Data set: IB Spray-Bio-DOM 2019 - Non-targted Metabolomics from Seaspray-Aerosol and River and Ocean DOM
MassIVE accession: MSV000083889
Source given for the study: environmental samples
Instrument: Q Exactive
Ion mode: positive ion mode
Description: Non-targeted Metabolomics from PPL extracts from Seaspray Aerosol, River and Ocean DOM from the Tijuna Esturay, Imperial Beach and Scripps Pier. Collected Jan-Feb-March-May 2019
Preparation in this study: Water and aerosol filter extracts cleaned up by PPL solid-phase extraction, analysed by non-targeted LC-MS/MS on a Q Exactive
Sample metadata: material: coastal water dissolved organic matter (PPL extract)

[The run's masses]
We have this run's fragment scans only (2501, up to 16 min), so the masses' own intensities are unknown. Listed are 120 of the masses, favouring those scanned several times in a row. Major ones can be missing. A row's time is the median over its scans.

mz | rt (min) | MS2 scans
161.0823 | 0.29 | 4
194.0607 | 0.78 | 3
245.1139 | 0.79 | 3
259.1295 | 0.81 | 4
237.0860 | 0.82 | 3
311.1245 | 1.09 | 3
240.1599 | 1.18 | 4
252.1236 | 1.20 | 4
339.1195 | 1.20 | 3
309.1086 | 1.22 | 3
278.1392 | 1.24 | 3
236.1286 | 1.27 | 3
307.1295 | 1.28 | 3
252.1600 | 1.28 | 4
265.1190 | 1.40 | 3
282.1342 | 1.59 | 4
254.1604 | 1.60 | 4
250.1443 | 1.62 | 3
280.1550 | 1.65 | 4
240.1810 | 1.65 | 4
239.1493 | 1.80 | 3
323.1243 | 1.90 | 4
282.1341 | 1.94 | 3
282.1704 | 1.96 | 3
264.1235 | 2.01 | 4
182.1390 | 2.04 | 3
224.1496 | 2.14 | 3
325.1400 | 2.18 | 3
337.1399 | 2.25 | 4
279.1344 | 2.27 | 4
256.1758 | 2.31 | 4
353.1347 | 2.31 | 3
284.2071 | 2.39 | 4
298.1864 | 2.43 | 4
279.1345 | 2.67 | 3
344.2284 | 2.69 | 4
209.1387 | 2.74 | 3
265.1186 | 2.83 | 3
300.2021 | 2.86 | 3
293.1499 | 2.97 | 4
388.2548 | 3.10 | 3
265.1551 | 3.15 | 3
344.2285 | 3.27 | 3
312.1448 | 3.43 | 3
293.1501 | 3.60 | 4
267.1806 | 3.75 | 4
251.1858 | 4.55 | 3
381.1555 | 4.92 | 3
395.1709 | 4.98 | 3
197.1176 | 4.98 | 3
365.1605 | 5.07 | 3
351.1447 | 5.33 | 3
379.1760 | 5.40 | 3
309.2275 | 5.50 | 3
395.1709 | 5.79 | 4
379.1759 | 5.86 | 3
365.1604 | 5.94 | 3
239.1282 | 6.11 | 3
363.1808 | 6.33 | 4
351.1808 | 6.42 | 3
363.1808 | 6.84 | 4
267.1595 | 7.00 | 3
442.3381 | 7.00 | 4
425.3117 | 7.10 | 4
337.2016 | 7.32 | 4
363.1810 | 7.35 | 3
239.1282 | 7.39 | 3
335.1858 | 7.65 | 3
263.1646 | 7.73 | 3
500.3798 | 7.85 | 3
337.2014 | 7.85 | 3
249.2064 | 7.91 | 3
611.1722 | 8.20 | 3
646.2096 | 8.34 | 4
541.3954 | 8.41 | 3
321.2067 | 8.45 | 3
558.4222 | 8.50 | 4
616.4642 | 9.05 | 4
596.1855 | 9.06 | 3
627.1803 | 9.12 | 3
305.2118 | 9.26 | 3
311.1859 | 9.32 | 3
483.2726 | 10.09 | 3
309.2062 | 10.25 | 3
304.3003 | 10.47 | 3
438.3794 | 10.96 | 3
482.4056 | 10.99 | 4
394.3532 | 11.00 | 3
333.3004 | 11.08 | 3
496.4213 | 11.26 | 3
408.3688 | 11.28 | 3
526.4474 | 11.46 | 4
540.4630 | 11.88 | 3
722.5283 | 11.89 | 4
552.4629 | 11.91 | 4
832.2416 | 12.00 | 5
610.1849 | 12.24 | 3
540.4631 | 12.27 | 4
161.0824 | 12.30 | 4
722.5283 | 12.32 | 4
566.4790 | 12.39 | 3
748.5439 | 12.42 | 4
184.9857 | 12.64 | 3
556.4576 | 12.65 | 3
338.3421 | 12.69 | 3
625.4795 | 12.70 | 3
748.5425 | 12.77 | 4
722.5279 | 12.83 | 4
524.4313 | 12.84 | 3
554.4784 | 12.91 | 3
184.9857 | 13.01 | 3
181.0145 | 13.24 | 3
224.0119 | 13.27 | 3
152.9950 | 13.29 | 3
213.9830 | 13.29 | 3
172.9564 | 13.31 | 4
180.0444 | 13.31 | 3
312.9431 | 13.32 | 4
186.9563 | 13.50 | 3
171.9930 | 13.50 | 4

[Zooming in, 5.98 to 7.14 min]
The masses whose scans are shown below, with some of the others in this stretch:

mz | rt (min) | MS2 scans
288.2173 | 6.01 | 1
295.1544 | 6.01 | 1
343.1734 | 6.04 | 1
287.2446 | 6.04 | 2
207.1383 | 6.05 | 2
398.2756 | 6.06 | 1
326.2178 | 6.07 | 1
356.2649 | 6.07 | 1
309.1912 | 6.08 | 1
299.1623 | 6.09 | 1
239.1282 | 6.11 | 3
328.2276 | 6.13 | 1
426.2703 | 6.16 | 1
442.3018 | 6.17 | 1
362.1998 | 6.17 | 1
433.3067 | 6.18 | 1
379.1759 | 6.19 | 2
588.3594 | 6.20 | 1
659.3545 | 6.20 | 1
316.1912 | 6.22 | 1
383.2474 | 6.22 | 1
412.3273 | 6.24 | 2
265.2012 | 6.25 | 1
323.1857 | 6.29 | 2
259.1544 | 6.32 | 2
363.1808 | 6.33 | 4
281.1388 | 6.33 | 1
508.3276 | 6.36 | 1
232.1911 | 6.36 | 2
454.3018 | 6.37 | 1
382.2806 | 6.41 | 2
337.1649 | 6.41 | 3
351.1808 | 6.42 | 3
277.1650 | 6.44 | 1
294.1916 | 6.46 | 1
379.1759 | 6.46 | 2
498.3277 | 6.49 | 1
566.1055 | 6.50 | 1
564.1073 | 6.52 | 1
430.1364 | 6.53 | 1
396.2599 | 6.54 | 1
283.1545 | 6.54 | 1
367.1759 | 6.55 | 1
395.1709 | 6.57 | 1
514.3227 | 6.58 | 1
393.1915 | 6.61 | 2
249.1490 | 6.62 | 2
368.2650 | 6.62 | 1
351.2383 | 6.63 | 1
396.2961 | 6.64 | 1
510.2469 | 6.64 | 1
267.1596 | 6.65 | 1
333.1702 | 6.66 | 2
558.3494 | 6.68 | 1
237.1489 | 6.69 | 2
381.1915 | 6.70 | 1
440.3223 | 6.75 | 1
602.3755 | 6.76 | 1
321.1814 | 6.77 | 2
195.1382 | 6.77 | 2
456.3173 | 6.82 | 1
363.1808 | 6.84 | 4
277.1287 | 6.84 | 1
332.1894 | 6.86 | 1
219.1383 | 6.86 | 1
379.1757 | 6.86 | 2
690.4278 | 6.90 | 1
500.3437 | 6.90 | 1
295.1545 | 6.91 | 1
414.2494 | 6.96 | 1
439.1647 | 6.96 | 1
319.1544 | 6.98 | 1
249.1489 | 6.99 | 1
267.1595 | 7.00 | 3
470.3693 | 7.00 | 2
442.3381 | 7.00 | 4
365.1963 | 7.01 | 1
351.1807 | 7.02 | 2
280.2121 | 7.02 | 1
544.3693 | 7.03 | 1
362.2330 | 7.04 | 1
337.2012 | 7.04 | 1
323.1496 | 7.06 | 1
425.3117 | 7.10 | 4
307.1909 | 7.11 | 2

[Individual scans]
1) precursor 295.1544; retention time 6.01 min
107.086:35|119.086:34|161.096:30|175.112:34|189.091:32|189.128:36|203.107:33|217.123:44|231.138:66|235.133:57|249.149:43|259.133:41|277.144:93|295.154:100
Level 3: related to the [M+H]+ ion of parthenolide, C=C1C(=O)OC2C1CCC(C)=CCCC1(C)OC21, with +CH2O2 (+46.0055 Da). That gives C16H22O5 ([M+H]+). The scaffold is a hypothesis.
Assigned peaks: 107.086 C8H11+; 119.086 C9H11+; 161.096 C11H13O+; 175.112 C12H15O+; 189.091 C12H13O2+; 189.128 C13H17O+; 203.107 C13H15O2+ (C3H8O3 lost); 217.123 C14H17O2+ (C2H6O3 lost); 231.138 C15H19O2+ (CH2O2 + H2O lost); 235.133 C14H19O3+ (C2H4O2 lost); 249.149 C15H21O3+ (CH2O2 lost); 259.133 C16H19O3+ (2 H2O lost); 277.144 C16H21O4+ (H2O lost); 295.154 C16H23O5+ (precursor)

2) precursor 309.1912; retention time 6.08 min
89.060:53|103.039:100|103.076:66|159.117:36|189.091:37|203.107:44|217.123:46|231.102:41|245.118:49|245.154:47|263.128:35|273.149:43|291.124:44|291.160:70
C14H29O7+; most likely C14H28O7 as [M+H]+. No structure assigned. This scan alone may not settle the call. Estimated probability 0.92.
Assigned peaks: 89.060 C4H9O2+; 103.039 C4H7O3+; 103.076 C5H11O2+; 159.117 C12H15+

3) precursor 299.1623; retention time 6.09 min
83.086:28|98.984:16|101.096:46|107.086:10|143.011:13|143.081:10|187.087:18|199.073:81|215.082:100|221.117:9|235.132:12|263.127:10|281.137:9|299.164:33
The ion is C12H28O6P+. Estimated probability 0.99. Class: Organic phosphoric acids and derivatives.
Assigned peaks: 83.086 C6H11+; 98.984 H4O4P+; 101.096 C6H13O+; 107.086 C8H11+; 143.011 C2H8O5P+; 199.073 C6H16O5P+; 299.164 C12H28O6P+ (precursor)

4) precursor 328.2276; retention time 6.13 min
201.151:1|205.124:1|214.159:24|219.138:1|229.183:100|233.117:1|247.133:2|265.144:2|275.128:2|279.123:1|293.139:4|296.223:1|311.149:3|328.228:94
Best ion formula, uncertain: C21H30NO2+. Estimated probability 0.80.
Assigned peaks: 214.159 C15H20N+; 229.183 C16H23N+•; 328.228 C21H30NO2+ (precursor)

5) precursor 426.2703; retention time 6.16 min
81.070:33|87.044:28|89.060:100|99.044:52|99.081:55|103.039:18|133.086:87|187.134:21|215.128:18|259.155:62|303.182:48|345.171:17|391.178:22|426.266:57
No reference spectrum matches. Formula candidates: C19H40NO9+, score 0.74. Assuming C19H40NO9+: peaks explained: 215.128 C11H19O4+, 187.134 C10H19O3+, 133.086 C6H13O3+, 103.039 C4H7O3+, 99.081 C6H11O+, 99.044 C5H7O2+, 89.060 C4H9O2+, 87.044 C4H7O2+, 81.070 C6H9+.

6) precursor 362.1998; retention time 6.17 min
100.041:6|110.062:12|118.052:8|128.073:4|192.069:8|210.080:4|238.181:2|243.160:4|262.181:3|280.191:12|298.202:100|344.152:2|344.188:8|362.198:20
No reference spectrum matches. Formula candidates: C17H32NO5S+, score 0.75. Top candidate: [M+H]+ of C17H31NO5S. Assuming C17H32NO5S+: fragment formulas: 298.202 C16H28NO4+, 280.191 C16H26NO3+, 243.160 C13H23O4+, 210.080 C7H16NO4S+, 192.069 C7H14NO3S+.

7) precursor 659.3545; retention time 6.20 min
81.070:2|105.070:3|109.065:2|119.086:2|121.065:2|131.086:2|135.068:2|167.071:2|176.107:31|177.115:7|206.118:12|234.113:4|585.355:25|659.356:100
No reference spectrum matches. Formula candidates: C35H51N2O10+, score 0.34. Mass differences fit C2H2O3 to 585.355. Low-mass fragments fit 131.086 C10H11+, 121.065 C8H9O+, 119.086 C9H11+, 109.065 C7H9O+, 105.070 C8H9+, 81.070 C6H9+.

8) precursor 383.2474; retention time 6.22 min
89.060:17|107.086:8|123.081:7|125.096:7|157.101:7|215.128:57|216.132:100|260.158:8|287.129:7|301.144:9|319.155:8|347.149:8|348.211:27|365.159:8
Best ion formula, uncertain: C17H36NO8+. What was isolated is the M+1 isotope of that ion.

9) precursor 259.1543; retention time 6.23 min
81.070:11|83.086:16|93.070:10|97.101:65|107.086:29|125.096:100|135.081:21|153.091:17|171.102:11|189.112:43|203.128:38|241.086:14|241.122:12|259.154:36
C13H23O5+; most likely C13H22O5 as [M+H]+. No structure assigned. Estimated probability 0.83.
Assigned peaks: 81.070 C6H9+; 83.086 C6H11+; 93.070 C7H9+; 97.101 C7H13+; 107.086 C8H11+; 125.096 C8H13O+; 135.081 C9H11O+; 153.091 C9H13O2+; 171.102 C9H15O3+ (C4H8O2 lost); 189.112 C9H17O4+ (C4H6O lost); 203.128 C10H19O4+ (C3H4O lost); 259.154 C13H23O5+ (precursor)
Possible structures for C13H22O5 [M+H]+ (probability): COC(=O)CCCCCCCC(=O)OCC1CO1 (in silico) 0.05; 9-[(3-methyloxiran-2-yl)methoxy]-9-oxononanoic acid, CC1OC1COC(=O)CCCCCCCC(=O)O 0.04; 10-(oxiran-2-ylmethoxy)-10-oxodecanoic acid, O=C(O)CCCCCCCCC(=O)OCC1CO1 0.03; not listed 0.88

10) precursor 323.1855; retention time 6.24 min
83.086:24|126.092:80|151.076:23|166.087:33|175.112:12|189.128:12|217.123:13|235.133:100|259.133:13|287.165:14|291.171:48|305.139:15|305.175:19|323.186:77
Best ion formula, uncertain: C18H27O5+. This scan alone may not settle the call. Estimated probability 0.80.
Assigned peaks: 83.086 C6H11+; 151.076 C9H11O2+; 175.112 C12H15O+; 189.128 C13H17O+; 217.123 C14H17O2+; 235.133 C14H19O3+ (C4H8O2 lost); 259.133 C16H19O3+; 287.165 C18H23O3+ (2 H2O lost); 305.175 C18H25O4+ (H2O lost); 323.186 C18H27O5+ (precursor)

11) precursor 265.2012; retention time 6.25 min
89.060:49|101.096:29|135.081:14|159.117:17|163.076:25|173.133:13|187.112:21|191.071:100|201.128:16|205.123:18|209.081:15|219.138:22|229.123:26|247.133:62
The ion is C13H29O5+. This scan alone may not settle the call. Much of the strong signal is not assigned to this ion.

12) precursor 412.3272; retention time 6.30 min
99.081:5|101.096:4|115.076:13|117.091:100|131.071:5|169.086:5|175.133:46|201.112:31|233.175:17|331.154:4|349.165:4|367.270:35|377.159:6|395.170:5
Best ion formula, uncertain: C20H46NO7+. Estimated probability 0.59.
Assigned peaks: 99.081 C6H11O+; 115.076 C6H11O2+; 117.091 C6H13O2+; 131.071 C6H11O3+; 169.086 C9H13O3+; 175.133 C9H19O3+; 201.112 C10H17O4+; 367.270 C18H39O7+ (C2H7N lost)
Possible structures for C20H42O7 [M+NH4]+ (probability): CCOCC(C)OCC(C)OCC(C)OCC(C)OCC(C)OCC(C)O 0.32; CCOC(C)COC(C)COC(C)COC(C)COC(C)COC(C)CO 0.15; not listed 0.53

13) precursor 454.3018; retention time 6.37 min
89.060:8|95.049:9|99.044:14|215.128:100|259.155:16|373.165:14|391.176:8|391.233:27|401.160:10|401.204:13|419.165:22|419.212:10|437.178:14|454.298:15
C21H44NO9+; most likely C21H40O9 as [M+NH4]+. No structure assigned. Estimated probability 0.84.
Assigned peaks: 89.060 C4H9O2+; 95.049 C6H7O+; 99.044 C5H7O2+; 215.128 C11H19O4+; 391.233 C19H35O8+; 454.298 C21H44NO9+ (precursor)

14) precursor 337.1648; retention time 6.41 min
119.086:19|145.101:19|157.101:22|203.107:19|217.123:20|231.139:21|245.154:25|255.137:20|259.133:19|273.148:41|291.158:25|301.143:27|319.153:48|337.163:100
C18H25O6+; most likely C18H24O6 as [M+H]+. No structure assigned. Estimated probability 0.97.
Assigned peaks: 119.086 C9H11+; 145.101 C11H13+; 157.101 C12H13+; 203.107 C13H15O2+; 217.123 C14H17O2+; 231.139 C15H19O2+; 245.154 C16H21O2+ (C2H4O4 lost); 259.133 C16H19O3+ (C2H6O3 lost); 337.163 C18H25O6+ (precursor)

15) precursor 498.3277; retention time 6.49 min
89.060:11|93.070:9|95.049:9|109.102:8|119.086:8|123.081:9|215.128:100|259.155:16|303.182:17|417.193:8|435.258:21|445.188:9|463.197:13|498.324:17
Best ion formula, uncertain: C23H48NO10+. Another ion of the same compound would help confirm this. Estimated probability 0.73.
Assigned peaks: 89.060 C4H9O2+; 93.070 C7H9+; 95.049 C6H7O+; 109.102 C8H13+; 119.086 C9H11+; 123.081 C8H11O+; 215.128 C11H19O4+; 259.155 C13H23O5+; 498.324 C23H48NO10+ (precursor)

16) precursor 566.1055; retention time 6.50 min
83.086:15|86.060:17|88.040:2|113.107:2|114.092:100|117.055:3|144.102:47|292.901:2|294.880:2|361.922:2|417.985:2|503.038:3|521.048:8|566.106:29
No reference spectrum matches. No formula scored well. Low-mass fragments fit 144.102 C7H14NO2+, 114.092 C6H12NO+, 86.060 C4H8NO+, 83.086 C6H11+.

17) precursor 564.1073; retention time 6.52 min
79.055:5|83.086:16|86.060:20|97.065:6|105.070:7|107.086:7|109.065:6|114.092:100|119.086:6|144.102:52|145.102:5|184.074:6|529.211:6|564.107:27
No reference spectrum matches. No formula scored well. Low-mass fragments fit 145.102 C11H13+, 144.102 C7H14NO2+, 119.086 C9H11+, 114.092 C6H12NO+, 109.065 C7H9O+, 107.086 C8H11+, 105.070 C8H9+, 97.065 C6H9O+, 86.060 C4H8NO+, 83.086 C6H11+, 79.055 C6H7+.

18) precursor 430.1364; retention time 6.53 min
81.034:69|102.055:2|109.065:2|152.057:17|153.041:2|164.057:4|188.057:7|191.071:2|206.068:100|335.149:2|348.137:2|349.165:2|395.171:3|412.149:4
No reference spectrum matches. Formula candidates: C19H28NO6S2+, score 0.56. Top candidate: [M+H]+ of C19H27NO6S2. Assuming C19H28NO6S2+: peaks explained: 206.068 C8H16NOS2+, 188.057 C8H14NS2+, 152.057 C5H14NS2+, 81.034 C5H5O+.

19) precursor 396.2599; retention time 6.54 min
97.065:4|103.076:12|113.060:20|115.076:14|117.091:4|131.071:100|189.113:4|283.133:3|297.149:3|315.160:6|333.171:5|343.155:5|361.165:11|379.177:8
Best ion formula, uncertain: C18H38NO8+. Estimated probability 0.53.
Assigned peaks: 97.065 C6H9O+; 103.076 C5H11O2+; 113.060 C6H9O2+; 115.076 C6H11O2+; 131.071 C6H11O3+; 189.113 C9H17O4+

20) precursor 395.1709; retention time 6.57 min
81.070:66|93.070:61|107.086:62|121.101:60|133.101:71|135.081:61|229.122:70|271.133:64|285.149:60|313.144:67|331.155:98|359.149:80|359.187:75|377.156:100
C20H27O8+; most likely C20H26O8 as [M+H]+. No structure assigned. Estimated probability 0.87.
Assigned peaks: 81.070 C6H9+; 93.070 C7H9+; 107.086 C8H11+; 121.101 C9H13+; 133.101 C10H13+; 135.081 C9H11O+; 229.122 C15H17O2+; 271.133 C17H19O3+; 285.149 C18H21O3+; 313.144 C19H21O4+; 331.155 C19H23O5+ (CH2O2 + H2O lost); 359.149 C20H23O6+ (2 H2O lost)

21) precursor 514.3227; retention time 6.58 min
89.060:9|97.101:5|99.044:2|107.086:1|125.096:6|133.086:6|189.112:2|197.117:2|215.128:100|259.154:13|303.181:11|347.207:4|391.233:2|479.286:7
C23H48NO11+; most likely C23H44O11 as [M+NH4]+. No structure assigned. Estimated probability 0.88.
Assigned peaks: 89.060 C4H9O2+; 97.101 C7H13+; 125.096 C8H13O+; 133.086 C6H13O3+; 215.128 C11H19O4+; 259.154 C13H23O5+; 479.286 C23H43O10+ (H2O + NH3 lost)
Possible structures for C23H44O11 [M+NH4]+ (probability): O=C(O)CCCCCCCC(=O)OCCOCCOCCOCCOCCOCCOCCO (in silico) 0.15; O=C(CCCCCCCC(=O)OCCOCCOCCOCCO)OCCOCCOCCO (in silico) 0.07; not listed 0.78

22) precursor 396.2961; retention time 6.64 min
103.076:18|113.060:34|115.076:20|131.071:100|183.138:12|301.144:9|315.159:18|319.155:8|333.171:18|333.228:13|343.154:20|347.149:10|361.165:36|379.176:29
C19H42NO7+; most likely C19H38O7 as [M+NH4]+. No structure assigned. This scan alone may not settle the call. Estimated probability 0.81.
Assigned peaks: 103.076 C5H11O2+; 113.060 C6H9O2+; 115.076 C6H11O2+; 131.071 C6H11O3+; 183.138 C11H19O2+; 333.228 C17H33O6+

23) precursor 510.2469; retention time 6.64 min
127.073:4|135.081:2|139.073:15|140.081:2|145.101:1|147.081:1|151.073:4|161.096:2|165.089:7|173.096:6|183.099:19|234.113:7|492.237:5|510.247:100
Best ion formula, uncertain: C25H32N7O5+. Estimated probability 0.58.
Assigned peaks: 135.081 C9H11O+; 145.101 C11H13+; 147.081 C10H11O+; 161.096 C11H13O+; 165.089 C6H9N6+; 173.096 C12H13O+; 183.099 C6H11N6O+; 234.113 C13H16NO3+; 492.237 C25H30N7O4+ (H2O lost); 510.247 C25H32N7O5+ (precursor)
Possible structures for C25H31N7O5 [M+H]+ (probability): CC(C)(c1ccc(OCC(O)CNc2nc(N)nc(N)n2)cc1)c1ccc(OCC2CNC(=O)O2)cc1 (in silico) 0.19; not listed 0.81

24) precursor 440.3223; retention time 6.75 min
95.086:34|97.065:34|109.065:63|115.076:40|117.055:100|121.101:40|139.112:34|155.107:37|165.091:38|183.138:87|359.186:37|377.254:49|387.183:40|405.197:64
C21H46NO8+; most likely C21H42O8 as [M+NH4]+. No structure assigned. This scan alone may not settle the call. Estimated probability 0.82.
Assigned peaks: 95.086 C7H11+; 97.065 C6H9O+; 109.065 C7H9O+; 115.076 C6H11O2+; 117.055 C5H9O3+; 121.101 C9H13+; 139.112 C9H15O+; 155.107 C9H15O2+; 165.091 C10H13O2+; 183.138 C11H19O2+; 377.254 C19H37O7+

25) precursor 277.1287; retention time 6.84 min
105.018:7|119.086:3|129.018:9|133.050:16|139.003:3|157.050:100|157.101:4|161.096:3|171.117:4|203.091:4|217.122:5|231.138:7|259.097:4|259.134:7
[M+H]+ of C12H20O7; best candidate, uncertain: Triethyl citrate, CCOC(=O)CC(O)(CC(=O)OCC)C(=O)OCC. Estimated probability 0.62.
Assigned peaks: 105.018 C3H5O4+; 129.018 C5H5O4+; 133.050 C5H9O4+; 157.050 C7H9O4+
Possible structures for C12H20O7 [M+H]+ (probability): Triethyl citrate, CCOC(=O)CC(O)(CC(=O)OCC)C(=O)OCC 0.62; not listed 0.38

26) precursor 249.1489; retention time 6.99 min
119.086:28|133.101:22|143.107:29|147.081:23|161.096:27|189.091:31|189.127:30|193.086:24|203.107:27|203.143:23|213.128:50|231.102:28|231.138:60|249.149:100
The ion is C15H21O3+. Estimated probability 1.00.
Assigned peaks: 119.086 C9H11+; 133.101 C10H13+; 143.107 C8H15O2+; 147.081 C10H11O+; 161.096 C11H13O+ (C4H8O2 lost); 189.091 C12H13O2+ (C3H8O lost); 189.127 C13H17O+ (C2H4O2 lost); 193.086 C11H13O3+ (C4H8 lost); 203.107 C13H15O2+ (C2H6O lost); 203.143 C14H19O+ (CH2O2 lost); 213.128 C15H17O+ (2 H2O lost); 231.138 C15H19O2+ (H2O lost); 249.149 C15H21O3+ (precursor)

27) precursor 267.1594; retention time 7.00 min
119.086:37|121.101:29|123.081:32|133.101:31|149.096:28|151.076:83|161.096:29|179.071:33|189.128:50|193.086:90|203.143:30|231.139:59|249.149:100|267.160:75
The ion is C15H23O4+. Estimated probability 1.00.
Assigned peaks: 119.086 C9H11+; 121.101 C9H13+; 123.081 C8H11O+; 133.101 C10H13+; 149.096 C10H13O+; 151.076 C9H11O2+; 161.096 C11H13O+; 179.071 C10H11O3+ (C5H12O lost); 189.128 C13H17O+ (C2H6O3 lost); 193.086 C11H13O3+ (C4H10O lost); 203.143 C14H19O+ (CH2O2 + H2O lost); 231.139 C15H19O2+ (2 H2O lost); 249.149 C15H21O3+ (H2O lost); 267.160 C15H23O4+ (precursor)

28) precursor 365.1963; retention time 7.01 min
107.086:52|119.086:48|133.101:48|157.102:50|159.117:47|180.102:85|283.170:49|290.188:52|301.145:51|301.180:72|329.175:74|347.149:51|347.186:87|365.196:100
C20H29O6+; most likely C20H28O6 as [M+H]+. No structure assigned. Estimated probability 0.83.
Assigned peaks: 107.086 C8H11+; 119.086 C9H11+; 133.101 C10H13+; 157.102 C12H13+; 159.117 C12H15+; 283.170 C19H23O2+; 290.188 C18H26O3+•; 301.145 C18H21O4+; 301.180 C19H25O3+ (CH2O2 + H2O lost); 329.175 C20H25O4+ (2 H2O lost); 347.186 C20H27O5+ (H2O lost); 365.196 C20H29O6+ (precursor)

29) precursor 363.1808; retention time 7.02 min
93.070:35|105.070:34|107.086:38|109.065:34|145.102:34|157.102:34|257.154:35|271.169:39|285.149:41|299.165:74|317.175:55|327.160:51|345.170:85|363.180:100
C20H27O6+; most likely C20H26O6 as [M+H]+. No structure assigned. Estimated probability 0.93.
Assigned peaks: 93.070 C7H9+; 105.070 C8H9+; 107.086 C8H11+; 109.065 C7H9O+; 145.102 C11H13+; 157.102 C12H13+; 257.154 C17H21O2+; 271.169 C18H23O2+ (C2H4O4 lost); 285.149 C18H21O3+ (C2H6O3 lost); 299.165 C19H23O3+ (CH2O2 + H2O lost); 317.175 C19H25O4+ (CH2O2 lost); 327.160 C20H23O4+ (2 H2O lost); 345.170 C20H25O5+ (H2O lost); 363.180 C20H27O6+ (precursor)

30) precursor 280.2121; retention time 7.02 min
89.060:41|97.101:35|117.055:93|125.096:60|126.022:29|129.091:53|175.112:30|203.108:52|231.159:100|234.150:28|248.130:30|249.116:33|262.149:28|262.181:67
C13H30NO5+; most likely C13H26O5 as [M+NH4]+. No structure assigned. Estimated probability 0.97.
Assigned peaks: 89.060 C4H9O2+; 97.101 C7H13+; 117.055 C5H9O3+; 125.096 C8H13O+; 129.091 C7H13O2+; 231.159 C12H23O4+

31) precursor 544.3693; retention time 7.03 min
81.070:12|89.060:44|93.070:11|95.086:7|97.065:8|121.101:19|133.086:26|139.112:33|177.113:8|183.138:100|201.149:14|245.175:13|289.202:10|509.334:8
C25H54NO11+; most likely C25H50O11 as [M+NH4]+. No structure assigned. Estimated probability 0.98.
Assigned peaks: 81.070 C6H9+; 89.060 C4H9O2+; 93.070 C7H9+; 95.086 C7H11+; 97.065 C6H9O+; 121.101 C9H13+; 133.086 C6H13O3+; 139.112 C9H15O+; 177.113 C8H17O4+; 183.138 C11H19O2+; 201.149 C11H21O3+; 245.175 C13H25O4+; 289.202 C15H29O5+; 509.334 C25H49O10+ (H2O + NH3 lost)

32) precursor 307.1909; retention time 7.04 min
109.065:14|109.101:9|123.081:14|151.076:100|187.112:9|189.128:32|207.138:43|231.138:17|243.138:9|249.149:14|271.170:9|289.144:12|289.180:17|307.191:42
The ion is C18H27O4+. Estimated probability 1.00.
Assigned peaks: 109.065 C7H9O+; 109.101 C8H13+; 123.081 C8H11O+; 151.076 C9H11O2+; 187.112 C13H15O+; 189.128 C13H17O+; 207.138 C13H19O2+; 231.138 C15H19O2+ (C3H8O2 lost); 243.138 C16H19O2+; 249.149 C15H21O3+ (C3H6O lost); 271.170 C18H23O2+ (2 H2O lost); 289.180 C18H25O3+ (H2O lost); 307.191 C18H27O4+ (precursor)

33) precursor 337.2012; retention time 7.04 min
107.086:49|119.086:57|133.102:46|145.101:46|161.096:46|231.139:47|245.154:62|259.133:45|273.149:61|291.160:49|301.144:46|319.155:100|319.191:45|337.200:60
The ion is C19H29O5+. This scan alone may not settle the call. Estimated probability 0.93.
Assigned peaks: 107.086 C8H11+; 119.086 C9H11+; 133.102 C10H13+; 145.101 C11H13+; 161.096 C11H13O+; 231.139 C15H19O2+; 245.154 C16H21O2+ (C3H8O3 lost); 259.133 C16H19O3+; 273.149 C17H21O3+; 291.160 C17H23O4+ (C2H6O lost); 319.191 C19H27O4+ (H2O lost); 337.200 C19H29O5+ (precursor)

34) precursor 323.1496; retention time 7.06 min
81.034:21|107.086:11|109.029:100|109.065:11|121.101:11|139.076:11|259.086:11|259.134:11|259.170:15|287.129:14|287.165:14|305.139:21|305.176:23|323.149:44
C17H23O6+; most likely C17H22O6 as [M+H]+. No structure assigned. Estimated probability 0.80.
Assigned peaks: 81.034 C5H5O+; 107.086 C8H11+; 109.029 C6H5O2+; 109.065 C7H9O+; 121.101 C9H13+; 139.076 C8H11O2+; 259.134 C16H19O3+ (CH2O2 + H2O lost); 287.129 C17H19O4+ (2 H2O lost); 305.139 C17H21O5+ (H2O lost); 323.149 C17H23O6+ (precursor)

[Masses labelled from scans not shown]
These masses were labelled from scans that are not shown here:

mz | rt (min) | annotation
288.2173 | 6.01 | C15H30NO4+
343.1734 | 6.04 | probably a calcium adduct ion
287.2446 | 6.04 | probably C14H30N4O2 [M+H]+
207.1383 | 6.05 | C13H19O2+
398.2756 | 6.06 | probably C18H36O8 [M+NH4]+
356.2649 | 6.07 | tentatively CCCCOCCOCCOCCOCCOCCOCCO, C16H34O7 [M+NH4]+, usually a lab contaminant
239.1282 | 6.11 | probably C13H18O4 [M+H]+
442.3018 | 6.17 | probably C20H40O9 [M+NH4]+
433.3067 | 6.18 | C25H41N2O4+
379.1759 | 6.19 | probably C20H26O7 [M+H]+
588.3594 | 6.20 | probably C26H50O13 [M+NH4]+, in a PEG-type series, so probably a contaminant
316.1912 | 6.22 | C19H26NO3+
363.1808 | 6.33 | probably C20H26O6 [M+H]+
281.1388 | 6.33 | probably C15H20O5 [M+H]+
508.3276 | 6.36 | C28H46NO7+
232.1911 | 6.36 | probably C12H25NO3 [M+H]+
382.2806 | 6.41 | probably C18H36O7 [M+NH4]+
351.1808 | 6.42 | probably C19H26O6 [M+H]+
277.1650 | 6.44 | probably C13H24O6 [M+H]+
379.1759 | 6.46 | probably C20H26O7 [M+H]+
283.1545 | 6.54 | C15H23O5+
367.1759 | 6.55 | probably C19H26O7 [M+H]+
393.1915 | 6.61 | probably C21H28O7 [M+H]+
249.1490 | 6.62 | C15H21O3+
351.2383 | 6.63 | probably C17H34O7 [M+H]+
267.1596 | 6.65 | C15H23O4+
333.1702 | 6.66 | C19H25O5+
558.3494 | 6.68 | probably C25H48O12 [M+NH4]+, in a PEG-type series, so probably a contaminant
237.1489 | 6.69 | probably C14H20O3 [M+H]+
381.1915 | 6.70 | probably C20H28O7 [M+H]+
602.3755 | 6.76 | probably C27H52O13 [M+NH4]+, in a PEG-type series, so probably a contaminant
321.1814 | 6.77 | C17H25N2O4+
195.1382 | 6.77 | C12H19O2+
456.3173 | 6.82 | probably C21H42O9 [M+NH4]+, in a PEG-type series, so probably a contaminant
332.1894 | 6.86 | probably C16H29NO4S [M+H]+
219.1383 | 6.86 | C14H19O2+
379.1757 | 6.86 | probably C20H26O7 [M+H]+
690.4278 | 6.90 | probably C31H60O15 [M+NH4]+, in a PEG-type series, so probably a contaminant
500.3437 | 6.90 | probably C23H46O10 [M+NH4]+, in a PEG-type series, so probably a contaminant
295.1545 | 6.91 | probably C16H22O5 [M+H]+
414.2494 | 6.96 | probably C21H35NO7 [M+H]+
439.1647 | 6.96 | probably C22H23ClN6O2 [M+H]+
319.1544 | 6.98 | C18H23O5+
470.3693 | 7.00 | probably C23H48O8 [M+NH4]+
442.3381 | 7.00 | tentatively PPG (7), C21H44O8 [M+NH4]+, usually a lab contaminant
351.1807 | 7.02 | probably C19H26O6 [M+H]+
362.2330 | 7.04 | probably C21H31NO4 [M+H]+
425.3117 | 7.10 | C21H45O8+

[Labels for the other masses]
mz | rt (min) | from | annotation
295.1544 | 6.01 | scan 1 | probably C16H22O5 [M+H]+
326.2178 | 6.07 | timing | probably [M+NH4]+ of the molecule that gives 309.1912 (C14H28O7)
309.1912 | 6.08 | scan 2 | probably C14H28O7 [M+H]+
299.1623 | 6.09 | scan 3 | C12H28O6P+
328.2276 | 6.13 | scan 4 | tentatively C21H30NO2+
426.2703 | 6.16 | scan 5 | unknown
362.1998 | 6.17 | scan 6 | unknown
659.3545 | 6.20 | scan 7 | unknown
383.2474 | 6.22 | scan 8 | perhaps an isotope peak of C17H36NO8+
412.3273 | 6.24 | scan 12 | tentatively C20H46NO7+
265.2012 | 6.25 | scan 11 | probably C13H29O5+ (the spectrum may be mixed)
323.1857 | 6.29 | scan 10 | tentatively C18H27O5+
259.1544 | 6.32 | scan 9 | probably C13H22O5 [M+H]+
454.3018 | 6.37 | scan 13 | probably C21H40O9 [M+NH4]+
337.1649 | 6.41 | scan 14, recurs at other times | probably C18H24O6 [M+H]+ (perhaps background, or a peak's tail)
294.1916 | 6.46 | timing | probably [M+NH4]+ of the molecule that gives 277.1650 (C13H24O6)
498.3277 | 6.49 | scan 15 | tentatively C23H48NO10+
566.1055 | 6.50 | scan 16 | unknown
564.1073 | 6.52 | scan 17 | unknown
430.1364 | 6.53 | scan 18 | unknown
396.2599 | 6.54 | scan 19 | tentatively C18H38NO8+
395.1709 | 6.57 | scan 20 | probably C20H26O8 [M+H]+
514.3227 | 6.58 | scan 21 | probably C23H44O11 [M+NH4]+, in a PEG-type series, so probably a contaminant
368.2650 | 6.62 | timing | probably [M+NH4]+ of the molecule that gives 351.2383 (C17H34O7)
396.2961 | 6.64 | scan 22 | probably C19H38O7 [M+NH4]+
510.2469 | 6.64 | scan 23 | tentatively C25H32N7O5+
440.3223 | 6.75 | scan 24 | probably C21H42O8 [M+NH4]+
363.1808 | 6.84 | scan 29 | probably C20H26O6 [M+H]+
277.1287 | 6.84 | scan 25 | tentatively Triethyl citrate, C12H20O7 [M+H]+, usually a lab contaminant
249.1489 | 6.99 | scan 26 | C15H21O3+
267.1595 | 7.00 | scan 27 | C15H23O4+
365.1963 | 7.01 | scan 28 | probably C20H28O6 [M+H]+
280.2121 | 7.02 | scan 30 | probably C13H26O5 [M+NH4]+
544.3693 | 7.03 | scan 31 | probably C25H50O11 [M+NH4]+, in a PEG-type series, so probably a contaminant
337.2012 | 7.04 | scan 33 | probably C19H29O5+
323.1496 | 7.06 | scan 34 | probably C17H22O6 [M+H]+
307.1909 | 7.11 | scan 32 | C18H27O4+

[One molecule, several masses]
- At 6.08 min, 2 masses probably come from one molecule, C14H28O7: 309.1912 [M+H]+ and 326.2178 [M+NH4]+.
- At 6.44 min, 2 masses probably come from one molecule, C13H24O6: 277.1650 [M+H]+ and 294.1916 [M+NH4]+.
- At 6.63 min, 2 masses probably come from one molecule, C17H34O7: 351.2383 [M+H]+ and 368.2650 [M+NH4]+.